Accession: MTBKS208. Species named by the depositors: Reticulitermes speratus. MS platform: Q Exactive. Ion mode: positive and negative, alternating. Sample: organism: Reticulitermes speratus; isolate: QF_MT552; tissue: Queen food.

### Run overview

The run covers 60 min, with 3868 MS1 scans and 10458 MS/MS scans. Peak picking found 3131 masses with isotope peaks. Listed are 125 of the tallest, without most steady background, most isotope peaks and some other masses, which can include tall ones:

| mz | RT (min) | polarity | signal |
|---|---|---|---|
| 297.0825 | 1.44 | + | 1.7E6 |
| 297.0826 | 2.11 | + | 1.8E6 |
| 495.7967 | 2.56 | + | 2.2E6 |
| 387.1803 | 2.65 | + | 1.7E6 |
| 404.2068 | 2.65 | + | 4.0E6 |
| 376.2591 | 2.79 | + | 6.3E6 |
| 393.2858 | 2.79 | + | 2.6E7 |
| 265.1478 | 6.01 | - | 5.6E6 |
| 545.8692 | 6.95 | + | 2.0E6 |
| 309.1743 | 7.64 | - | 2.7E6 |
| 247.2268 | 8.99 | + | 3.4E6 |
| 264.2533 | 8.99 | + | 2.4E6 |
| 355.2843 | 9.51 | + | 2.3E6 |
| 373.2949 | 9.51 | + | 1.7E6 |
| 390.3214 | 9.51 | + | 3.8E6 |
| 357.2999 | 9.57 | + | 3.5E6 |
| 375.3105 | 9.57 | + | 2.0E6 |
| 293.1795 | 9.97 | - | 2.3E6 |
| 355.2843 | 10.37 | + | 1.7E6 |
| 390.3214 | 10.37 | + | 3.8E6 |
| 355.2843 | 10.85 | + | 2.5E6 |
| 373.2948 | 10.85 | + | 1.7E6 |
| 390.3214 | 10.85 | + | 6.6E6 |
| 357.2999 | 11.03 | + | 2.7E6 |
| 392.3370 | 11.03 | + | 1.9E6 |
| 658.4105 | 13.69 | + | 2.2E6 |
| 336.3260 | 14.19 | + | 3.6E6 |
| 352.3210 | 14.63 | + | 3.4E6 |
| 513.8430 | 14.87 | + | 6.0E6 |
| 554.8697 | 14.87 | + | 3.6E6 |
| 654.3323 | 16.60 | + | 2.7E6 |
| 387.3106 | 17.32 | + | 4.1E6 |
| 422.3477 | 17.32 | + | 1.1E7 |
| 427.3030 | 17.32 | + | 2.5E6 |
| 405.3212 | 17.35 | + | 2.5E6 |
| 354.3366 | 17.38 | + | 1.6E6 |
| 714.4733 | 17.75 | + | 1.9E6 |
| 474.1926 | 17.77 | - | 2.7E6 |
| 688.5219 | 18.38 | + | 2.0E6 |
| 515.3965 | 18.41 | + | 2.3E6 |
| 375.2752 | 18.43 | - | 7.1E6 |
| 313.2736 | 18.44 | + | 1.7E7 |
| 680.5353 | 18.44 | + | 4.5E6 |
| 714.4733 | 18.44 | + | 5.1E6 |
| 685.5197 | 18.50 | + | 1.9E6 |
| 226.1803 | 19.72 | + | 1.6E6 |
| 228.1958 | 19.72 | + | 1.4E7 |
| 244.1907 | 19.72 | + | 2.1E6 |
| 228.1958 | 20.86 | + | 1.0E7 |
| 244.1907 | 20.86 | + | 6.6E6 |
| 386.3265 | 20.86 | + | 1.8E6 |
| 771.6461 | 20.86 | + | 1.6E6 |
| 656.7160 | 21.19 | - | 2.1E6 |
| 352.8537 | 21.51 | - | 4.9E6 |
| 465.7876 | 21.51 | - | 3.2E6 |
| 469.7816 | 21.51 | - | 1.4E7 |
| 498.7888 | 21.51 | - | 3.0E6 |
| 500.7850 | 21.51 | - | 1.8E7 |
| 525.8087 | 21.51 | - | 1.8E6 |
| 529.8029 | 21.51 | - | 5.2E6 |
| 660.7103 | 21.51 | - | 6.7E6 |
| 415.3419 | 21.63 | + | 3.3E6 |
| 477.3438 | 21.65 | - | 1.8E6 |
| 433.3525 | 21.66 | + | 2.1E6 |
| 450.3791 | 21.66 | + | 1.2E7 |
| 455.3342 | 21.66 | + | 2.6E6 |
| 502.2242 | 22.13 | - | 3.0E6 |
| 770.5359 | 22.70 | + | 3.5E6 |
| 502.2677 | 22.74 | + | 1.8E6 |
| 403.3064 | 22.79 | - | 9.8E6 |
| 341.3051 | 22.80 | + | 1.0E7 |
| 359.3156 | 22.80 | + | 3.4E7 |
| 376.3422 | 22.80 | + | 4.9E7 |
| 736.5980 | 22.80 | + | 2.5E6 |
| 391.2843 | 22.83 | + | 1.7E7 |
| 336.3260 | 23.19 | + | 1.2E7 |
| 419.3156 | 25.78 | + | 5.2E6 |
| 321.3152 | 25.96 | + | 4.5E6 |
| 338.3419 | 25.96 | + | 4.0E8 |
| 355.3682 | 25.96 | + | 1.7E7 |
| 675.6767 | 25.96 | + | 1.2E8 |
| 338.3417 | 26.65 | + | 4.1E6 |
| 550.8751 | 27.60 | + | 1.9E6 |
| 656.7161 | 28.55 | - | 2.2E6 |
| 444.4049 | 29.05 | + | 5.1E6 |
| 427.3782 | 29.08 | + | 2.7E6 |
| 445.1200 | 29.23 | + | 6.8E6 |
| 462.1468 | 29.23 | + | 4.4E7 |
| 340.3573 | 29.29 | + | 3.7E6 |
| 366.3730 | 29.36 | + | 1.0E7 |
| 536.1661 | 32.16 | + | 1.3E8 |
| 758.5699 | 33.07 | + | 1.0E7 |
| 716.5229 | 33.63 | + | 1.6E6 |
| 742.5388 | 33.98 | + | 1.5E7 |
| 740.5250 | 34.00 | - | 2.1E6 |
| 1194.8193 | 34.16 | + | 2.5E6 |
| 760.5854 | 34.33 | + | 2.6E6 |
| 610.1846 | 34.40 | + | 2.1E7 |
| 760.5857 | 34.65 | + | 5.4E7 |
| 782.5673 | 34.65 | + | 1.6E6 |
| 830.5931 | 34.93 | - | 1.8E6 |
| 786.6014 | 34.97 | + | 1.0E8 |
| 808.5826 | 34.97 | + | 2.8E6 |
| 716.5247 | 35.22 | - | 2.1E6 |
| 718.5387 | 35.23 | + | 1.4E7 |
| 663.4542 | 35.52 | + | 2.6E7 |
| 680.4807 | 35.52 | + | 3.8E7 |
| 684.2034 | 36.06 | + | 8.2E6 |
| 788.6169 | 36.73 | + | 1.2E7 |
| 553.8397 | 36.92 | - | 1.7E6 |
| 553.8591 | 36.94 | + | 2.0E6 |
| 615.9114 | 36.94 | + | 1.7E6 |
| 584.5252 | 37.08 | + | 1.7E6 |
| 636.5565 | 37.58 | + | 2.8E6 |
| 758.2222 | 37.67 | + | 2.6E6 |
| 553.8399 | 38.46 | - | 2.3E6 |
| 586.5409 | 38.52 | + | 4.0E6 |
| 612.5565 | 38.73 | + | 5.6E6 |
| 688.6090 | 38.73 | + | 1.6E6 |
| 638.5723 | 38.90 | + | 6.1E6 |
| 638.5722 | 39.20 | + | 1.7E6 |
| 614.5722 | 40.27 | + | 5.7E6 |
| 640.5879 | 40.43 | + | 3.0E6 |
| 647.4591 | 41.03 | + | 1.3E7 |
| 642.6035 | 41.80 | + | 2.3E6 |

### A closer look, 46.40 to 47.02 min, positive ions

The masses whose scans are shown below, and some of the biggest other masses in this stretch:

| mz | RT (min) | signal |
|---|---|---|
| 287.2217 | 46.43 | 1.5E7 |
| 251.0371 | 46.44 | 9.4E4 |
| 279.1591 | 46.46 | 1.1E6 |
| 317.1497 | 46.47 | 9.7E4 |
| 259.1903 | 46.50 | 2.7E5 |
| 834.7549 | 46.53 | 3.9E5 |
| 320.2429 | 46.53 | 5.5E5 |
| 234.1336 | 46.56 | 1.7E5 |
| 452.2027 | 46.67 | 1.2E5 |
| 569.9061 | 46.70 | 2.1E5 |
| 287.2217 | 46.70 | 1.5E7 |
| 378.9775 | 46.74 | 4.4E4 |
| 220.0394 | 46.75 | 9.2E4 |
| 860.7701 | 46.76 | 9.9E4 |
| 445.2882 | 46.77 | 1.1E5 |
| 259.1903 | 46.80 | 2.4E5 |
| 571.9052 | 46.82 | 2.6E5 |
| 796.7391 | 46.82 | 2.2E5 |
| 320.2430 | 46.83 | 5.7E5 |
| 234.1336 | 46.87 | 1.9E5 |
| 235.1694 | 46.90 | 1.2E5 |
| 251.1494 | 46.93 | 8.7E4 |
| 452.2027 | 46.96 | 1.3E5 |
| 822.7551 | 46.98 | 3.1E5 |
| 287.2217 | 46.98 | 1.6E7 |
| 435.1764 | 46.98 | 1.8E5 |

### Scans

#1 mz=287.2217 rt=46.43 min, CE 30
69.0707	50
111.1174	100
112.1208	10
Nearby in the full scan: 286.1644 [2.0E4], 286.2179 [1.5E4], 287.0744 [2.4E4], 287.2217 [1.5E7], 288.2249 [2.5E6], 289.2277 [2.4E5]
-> Putatively 2,2,4-Trimethyl-1,3-pentadienol diisobutyrate (C16H30O4, [M+H]+): CC(C)C(=O)OCC(C)(C)C(OC(=O)C(C)C)C(C)C. Class: Organic acids and derivatives > Carboxylic acids and derivatives.

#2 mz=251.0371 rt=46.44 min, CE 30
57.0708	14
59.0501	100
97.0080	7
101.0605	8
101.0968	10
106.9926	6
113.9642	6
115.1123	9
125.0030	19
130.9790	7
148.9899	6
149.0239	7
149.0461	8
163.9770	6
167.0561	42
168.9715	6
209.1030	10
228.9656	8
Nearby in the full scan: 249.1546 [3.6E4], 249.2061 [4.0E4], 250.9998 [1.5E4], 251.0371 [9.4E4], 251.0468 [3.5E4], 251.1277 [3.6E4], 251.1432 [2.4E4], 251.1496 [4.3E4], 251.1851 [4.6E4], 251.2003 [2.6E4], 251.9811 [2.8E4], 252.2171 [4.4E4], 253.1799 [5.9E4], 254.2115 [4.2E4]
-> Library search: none. No formula scored well. The spectrum may be mixed.

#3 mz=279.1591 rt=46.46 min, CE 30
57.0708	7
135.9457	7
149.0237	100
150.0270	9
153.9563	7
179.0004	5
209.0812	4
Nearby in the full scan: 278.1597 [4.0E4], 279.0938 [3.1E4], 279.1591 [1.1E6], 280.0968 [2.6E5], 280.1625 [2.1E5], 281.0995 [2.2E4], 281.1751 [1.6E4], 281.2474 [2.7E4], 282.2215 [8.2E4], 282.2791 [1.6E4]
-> C16H23O4+; most likely C16H22O4 as [M+H]+. No structure assigned. Likely class: Benzene and substituted derivatives.

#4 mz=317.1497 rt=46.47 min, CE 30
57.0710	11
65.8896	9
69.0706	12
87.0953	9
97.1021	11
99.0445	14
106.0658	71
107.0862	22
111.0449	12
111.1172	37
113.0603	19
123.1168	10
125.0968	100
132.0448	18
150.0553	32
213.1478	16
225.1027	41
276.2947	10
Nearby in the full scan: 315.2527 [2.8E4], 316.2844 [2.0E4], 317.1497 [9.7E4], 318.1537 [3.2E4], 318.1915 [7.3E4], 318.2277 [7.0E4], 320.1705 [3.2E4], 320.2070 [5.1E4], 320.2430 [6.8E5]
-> Level 4: C17H20N2O4 | [M+H]+.

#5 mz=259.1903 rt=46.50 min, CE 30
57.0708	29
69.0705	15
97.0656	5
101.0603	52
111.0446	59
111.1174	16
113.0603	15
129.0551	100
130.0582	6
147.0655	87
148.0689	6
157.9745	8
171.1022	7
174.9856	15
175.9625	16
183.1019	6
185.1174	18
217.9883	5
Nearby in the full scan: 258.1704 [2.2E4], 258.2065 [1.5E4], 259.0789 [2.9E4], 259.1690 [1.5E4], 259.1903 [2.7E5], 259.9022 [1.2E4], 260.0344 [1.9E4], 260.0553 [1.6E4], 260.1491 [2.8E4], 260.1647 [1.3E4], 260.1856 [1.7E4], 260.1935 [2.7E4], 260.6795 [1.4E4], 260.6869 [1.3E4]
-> C14H27O4+; most likely C14H26O4 as [M+H]+. No structure assigned. Likely class: Fatty Acyls.
Structure candidates for C14H26O4 [M+H]+, most likely first: Diisobutyl adipate, CC(C)COC(=O)CCCCC(=O)OCC(C)C (0.49); dibutyladipate, CCCCOC(=O)CCCCC(=O)OCCCC (0.13); other (0.38)

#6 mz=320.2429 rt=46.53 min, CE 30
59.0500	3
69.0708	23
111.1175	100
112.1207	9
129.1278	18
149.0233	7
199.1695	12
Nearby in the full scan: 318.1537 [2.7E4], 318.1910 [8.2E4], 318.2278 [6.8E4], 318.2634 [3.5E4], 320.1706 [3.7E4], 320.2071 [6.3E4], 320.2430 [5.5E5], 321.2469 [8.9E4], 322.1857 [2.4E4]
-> C16H34NO5+; most likely C16H30O5 as [M+NH4]+. No structure assigned.

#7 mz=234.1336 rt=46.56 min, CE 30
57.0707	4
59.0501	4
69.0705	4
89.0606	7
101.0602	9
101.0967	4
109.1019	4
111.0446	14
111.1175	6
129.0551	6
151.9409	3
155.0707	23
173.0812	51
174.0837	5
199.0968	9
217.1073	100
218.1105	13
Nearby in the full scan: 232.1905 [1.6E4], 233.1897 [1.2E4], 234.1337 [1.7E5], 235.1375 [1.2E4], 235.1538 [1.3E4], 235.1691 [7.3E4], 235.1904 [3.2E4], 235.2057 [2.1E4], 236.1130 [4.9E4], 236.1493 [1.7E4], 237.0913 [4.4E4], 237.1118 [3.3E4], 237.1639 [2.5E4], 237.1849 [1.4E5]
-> Composition C10H20NO5+; not identified further.

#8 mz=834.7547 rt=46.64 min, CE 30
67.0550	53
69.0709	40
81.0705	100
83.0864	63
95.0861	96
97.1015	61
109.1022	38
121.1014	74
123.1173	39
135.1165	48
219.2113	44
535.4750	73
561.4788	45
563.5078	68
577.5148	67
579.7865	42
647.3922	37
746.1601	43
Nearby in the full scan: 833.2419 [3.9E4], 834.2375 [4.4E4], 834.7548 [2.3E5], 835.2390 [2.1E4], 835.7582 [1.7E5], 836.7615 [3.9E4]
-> C52H100NO6+; most likely C52H96O6 as [M+NH4]+. No structure assigned. Likely class: Glycerolipids.

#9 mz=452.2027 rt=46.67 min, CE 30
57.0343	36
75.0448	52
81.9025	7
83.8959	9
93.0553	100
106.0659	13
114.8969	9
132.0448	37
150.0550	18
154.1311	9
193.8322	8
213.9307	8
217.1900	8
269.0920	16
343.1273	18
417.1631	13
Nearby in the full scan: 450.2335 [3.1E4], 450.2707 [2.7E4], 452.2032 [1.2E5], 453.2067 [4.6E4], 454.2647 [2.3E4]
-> C21H30N3O8+; most likely C21H26N2O8 as [M+NH4]+. No structure assigned. Likely class: Benzene and substituted derivatives.
Structure candidates for C21H26N2O8 [M+NH4]+, most likely first: O=C(Nc1ccc(Cc2ccc(NC(=O)OCC(O)CO)cc2)cc1)OCC(O)CO (in silico) (0.21); O=C(Nc1ccc(Cc2ccc(NC(=O)OC(CO)CO)cc2)cc1)OC(CO)CO (0.06); other (0.73)

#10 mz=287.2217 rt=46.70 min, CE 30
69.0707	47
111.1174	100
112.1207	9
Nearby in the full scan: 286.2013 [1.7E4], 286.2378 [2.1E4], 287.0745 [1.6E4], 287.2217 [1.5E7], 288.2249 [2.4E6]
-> 2,2,4-Trimethyl-1,3-pentadienol diisobutyrate, CC(C)C(=O)OCC(C)(C)C(OC(=O)C(C)C)C(C)C; C16H30O4, [M+H]+. No standard was run. Likely class: Carboxylic acids and derivatives.
Structure candidates for C16H30O4 [M+H]+, most likely first: 2,2,4-Trimethyl-1,3-pentadienol diisobutyrate, CC(C)C(=O)OCC(C)(C)C(OC(=O)C(C)C)C(C)C (0.93); other (0.07)

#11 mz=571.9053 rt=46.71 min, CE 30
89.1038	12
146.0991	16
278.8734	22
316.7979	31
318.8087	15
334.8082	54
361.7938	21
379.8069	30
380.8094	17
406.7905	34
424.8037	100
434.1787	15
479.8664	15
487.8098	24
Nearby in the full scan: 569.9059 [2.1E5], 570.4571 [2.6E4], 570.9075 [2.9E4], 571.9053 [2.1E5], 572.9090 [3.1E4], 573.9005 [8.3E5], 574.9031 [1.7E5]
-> Reads as inorganic or metal-containing ion.

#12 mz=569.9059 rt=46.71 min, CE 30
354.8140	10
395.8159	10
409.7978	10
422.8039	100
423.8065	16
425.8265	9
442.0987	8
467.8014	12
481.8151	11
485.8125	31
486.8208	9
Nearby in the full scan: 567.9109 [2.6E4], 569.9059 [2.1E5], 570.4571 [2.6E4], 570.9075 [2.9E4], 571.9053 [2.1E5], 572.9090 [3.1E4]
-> Reads as inorganic or metal-containing ion.

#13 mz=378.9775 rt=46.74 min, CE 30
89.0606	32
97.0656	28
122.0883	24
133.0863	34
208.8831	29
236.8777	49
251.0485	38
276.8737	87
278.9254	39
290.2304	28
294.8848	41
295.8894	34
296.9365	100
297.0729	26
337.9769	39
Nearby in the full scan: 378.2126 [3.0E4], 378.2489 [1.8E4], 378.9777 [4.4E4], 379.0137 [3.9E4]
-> Reads as inorganic or metal-containing ion. The spectrum may be mixed.

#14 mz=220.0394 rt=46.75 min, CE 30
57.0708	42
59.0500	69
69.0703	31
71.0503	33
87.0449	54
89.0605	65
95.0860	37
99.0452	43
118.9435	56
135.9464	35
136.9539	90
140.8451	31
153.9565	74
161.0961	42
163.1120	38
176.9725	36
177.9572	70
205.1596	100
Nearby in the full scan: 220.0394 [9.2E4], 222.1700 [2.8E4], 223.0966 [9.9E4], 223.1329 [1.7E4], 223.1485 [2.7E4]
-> Reads as iron adduct ion (FeC7H16O4+).

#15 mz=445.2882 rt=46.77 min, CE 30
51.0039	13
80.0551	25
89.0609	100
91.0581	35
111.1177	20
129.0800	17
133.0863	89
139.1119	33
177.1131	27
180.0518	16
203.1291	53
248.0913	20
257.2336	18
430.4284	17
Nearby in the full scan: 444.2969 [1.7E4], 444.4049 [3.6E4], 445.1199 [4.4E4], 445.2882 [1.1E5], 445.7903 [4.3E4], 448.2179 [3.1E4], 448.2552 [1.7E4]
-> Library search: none. No formula scored well.

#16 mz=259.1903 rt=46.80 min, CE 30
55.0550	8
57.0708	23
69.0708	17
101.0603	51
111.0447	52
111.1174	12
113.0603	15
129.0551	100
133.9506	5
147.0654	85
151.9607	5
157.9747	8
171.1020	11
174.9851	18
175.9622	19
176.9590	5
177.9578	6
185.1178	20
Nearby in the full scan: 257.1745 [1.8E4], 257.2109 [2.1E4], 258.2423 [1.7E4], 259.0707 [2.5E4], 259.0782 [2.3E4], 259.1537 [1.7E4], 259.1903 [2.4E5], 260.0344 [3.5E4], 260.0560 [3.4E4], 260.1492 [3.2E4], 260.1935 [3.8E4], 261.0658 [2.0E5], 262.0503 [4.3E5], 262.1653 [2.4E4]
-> C14H27O4+; most likely C14H26O4 as [M+H]+. No structure assigned. Likely class: Fatty Acyls.
Structure candidates for C14H26O4 [M+H]+, most likely first: Diisobutyl adipate, CC(C)COC(=O)CCCCC(=O)OCC(C)C (0.49); dibutyladipate, CCCCOC(=O)CCCCC(=O)OCCCC (0.13); other (0.38)

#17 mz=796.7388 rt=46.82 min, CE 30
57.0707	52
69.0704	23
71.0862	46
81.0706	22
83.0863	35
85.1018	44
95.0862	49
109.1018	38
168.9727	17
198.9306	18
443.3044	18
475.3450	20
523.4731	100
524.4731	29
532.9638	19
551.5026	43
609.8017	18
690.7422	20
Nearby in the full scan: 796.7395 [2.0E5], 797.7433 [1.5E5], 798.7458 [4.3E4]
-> triacylglycerol; TG 46:0; C49H94O6; [M+NH4]+. Sum composition; the individual chains are not resolved.

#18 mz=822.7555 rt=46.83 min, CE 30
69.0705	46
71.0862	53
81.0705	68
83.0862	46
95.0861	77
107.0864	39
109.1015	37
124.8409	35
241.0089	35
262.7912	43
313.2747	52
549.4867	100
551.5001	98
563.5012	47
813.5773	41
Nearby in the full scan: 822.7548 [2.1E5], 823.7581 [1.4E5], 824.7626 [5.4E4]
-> Composition C51H100NO6+; not identified further. Likely class: Glycerolipids.

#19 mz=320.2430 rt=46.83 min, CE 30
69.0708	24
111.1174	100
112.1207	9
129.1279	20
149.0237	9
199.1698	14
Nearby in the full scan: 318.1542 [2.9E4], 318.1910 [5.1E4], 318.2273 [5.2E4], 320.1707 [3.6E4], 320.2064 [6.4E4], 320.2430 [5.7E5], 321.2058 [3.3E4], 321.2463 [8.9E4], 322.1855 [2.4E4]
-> C16H34NO5+; most likely C16H30O5 as [M+NH4]+. No structure assigned.

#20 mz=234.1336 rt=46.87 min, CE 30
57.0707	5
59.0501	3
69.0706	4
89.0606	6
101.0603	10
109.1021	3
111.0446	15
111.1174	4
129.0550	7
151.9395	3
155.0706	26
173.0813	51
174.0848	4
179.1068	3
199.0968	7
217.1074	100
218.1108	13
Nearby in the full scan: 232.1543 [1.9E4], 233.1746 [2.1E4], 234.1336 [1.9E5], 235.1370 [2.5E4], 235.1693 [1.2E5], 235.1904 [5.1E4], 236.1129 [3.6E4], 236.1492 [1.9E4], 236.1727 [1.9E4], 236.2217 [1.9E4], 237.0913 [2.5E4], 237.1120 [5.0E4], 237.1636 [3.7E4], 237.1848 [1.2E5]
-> Composition C10H20NO5+; not identified further.

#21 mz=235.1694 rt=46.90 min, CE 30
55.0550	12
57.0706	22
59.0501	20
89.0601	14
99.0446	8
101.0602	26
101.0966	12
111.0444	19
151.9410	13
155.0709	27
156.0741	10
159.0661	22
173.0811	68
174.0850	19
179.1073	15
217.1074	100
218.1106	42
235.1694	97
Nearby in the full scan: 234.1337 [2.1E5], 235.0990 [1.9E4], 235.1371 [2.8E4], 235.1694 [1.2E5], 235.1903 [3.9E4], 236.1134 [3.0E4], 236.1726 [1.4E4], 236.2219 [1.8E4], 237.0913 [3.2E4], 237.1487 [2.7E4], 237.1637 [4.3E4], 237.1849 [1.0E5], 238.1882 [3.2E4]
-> Best ion formula, uncertain: C15H23O2+. This spectrum alone may not be enough to confirm it. Much of the strong signal is not assigned to this ion.

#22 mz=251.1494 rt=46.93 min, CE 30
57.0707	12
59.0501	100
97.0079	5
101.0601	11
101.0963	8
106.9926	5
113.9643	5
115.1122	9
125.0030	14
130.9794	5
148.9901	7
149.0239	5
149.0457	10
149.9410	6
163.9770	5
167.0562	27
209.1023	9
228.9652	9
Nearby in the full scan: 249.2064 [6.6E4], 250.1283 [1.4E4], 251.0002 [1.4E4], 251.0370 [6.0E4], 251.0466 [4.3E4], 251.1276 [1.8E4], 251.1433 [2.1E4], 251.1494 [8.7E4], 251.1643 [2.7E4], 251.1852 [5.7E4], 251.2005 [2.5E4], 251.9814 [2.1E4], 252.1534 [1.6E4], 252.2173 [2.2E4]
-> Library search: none. No formula scored well. The spectrum may be mixed.

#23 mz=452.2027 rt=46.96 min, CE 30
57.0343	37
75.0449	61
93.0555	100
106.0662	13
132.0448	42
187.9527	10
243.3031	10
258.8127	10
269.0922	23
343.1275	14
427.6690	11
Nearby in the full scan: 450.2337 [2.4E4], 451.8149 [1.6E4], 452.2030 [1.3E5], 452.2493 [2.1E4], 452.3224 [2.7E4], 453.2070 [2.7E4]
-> C21H30N3O8+; most likely C21H26N2O8 as [M+NH4]+. No structure assigned. Likely class: Benzene and substituted derivatives.
Structure candidates for C21H26N2O8 [M+NH4]+, most likely first: O=C(Nc1ccc(Cc2ccc(NC(=O)OCC(O)CO)cc2)cc1)OCC(O)CO (in silico) (0.21); O=C(Nc1ccc(Cc2ccc(NC(=O)OC(CO)CO)cc2)cc1)OC(CO)CO (0.06); other (0.73)

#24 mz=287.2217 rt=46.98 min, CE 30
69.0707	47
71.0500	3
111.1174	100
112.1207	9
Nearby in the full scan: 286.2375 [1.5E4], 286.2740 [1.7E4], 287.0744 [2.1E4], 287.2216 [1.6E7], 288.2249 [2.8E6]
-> 2,2,4-Trimethyl-1,3-pentadienol diisobutyrate, CC(C)C(=O)OCC(C)(C)C(OC(=O)C(C)C)C(C)C; C16H30O4, [M+H]+. No standard was run. Likely class: Carboxylic acids and derivatives.
Structure candidates for C16H30O4 [M+H]+, most likely first: 2,2,4-Trimethyl-1,3-pentadienol diisobutyrate, CC(C)C(=O)OCC(C)(C)C(OC(=O)C(C)C)C(C)C (0.93); other (0.07)

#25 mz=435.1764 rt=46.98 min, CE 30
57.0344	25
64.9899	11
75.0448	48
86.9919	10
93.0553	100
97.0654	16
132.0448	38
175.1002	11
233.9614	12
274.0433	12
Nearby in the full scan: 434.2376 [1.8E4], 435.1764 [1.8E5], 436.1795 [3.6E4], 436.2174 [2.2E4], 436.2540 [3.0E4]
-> Composition C21H27N2O8+; not identified further. This ion alone may not settle the call.

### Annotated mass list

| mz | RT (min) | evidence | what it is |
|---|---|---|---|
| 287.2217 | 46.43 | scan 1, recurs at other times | putatively 2,2,4-Trimethyl-1,3-pentadienol diisobutyrate, C16H30O4 [M+H]+, usually a lab contaminant (perhaps background, or a peak's tail) |
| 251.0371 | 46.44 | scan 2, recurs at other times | not assigned (perhaps background, or a peak's tail) |
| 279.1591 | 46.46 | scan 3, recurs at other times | probably C16H22O4 [M+H]+ (perhaps background, or a peak's tail) |
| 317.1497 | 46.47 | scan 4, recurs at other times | probably C17H20N2O4 [M+H]+ (perhaps background, or a peak's tail) |
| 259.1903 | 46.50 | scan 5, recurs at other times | probably C14H26O4 [M+H]+ (perhaps background, or a peak's tail) |
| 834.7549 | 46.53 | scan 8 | probably C52H96O6 [M+NH4]+ |
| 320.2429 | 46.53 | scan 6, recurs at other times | probably C16H30O5 [M+NH4]+ (perhaps background, or a peak's tail) |
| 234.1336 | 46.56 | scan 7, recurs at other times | C10H20NO5+ (perhaps background, or a peak's tail) |
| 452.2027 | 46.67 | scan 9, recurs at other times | probably C21H26N2O8 [M+NH4]+ (perhaps background, or a peak's tail) |
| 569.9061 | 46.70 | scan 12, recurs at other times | probably an inorganic or metal-containing ion (perhaps background, or a peak's tail) |
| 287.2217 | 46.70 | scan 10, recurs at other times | 2,2,4-Trimethyl-1,3-pentadienol diisobutyrate, C16H30O4 [M+H]+, usually a lab contaminant (perhaps background, or a peak's tail) |
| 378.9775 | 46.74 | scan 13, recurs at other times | probably an inorganic or metal-containing ion (perhaps background, or a peak's tail) |
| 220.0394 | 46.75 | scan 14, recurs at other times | probably an iron adduct ion (perhaps background, or a peak's tail) |
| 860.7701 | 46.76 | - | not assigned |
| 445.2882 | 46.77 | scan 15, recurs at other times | not assigned (perhaps background, or a peak's tail) |
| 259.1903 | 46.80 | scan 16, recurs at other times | probably C14H26O4 [M+H]+ (perhaps background, or a peak's tail) |
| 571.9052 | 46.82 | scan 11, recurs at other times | probably an inorganic or metal-containing ion (perhaps background, or a peak's tail) |
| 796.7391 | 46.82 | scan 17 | TG 46:0, C49H94O6 [M+NH4]+ |
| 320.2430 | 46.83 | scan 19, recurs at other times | probably C16H30O5 [M+NH4]+ (perhaps background, or a peak's tail) |
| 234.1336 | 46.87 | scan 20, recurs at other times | C10H20NO5+ (perhaps background, or a peak's tail) |
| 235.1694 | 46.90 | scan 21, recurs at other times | tentatively C15H23O2+ (the spectrum may be mixed) (perhaps background, or a peak's tail) |
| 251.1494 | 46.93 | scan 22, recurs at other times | not assigned (perhaps background, or a peak's tail) |
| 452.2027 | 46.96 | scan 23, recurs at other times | probably C21H26N2O8 [M+NH4]+ (perhaps background, or a peak's tail) |
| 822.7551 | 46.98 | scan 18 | C51H100NO6+ |
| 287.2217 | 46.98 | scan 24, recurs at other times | 2,2,4-Trimethyl-1,3-pentadienol diisobutyrate, C16H30O4 [M+H]+, usually a lab contaminant (perhaps background, or a peak's tail) |
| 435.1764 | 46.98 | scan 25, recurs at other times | probably C21H27N2O8+ (perhaps background, or a peak's tail) |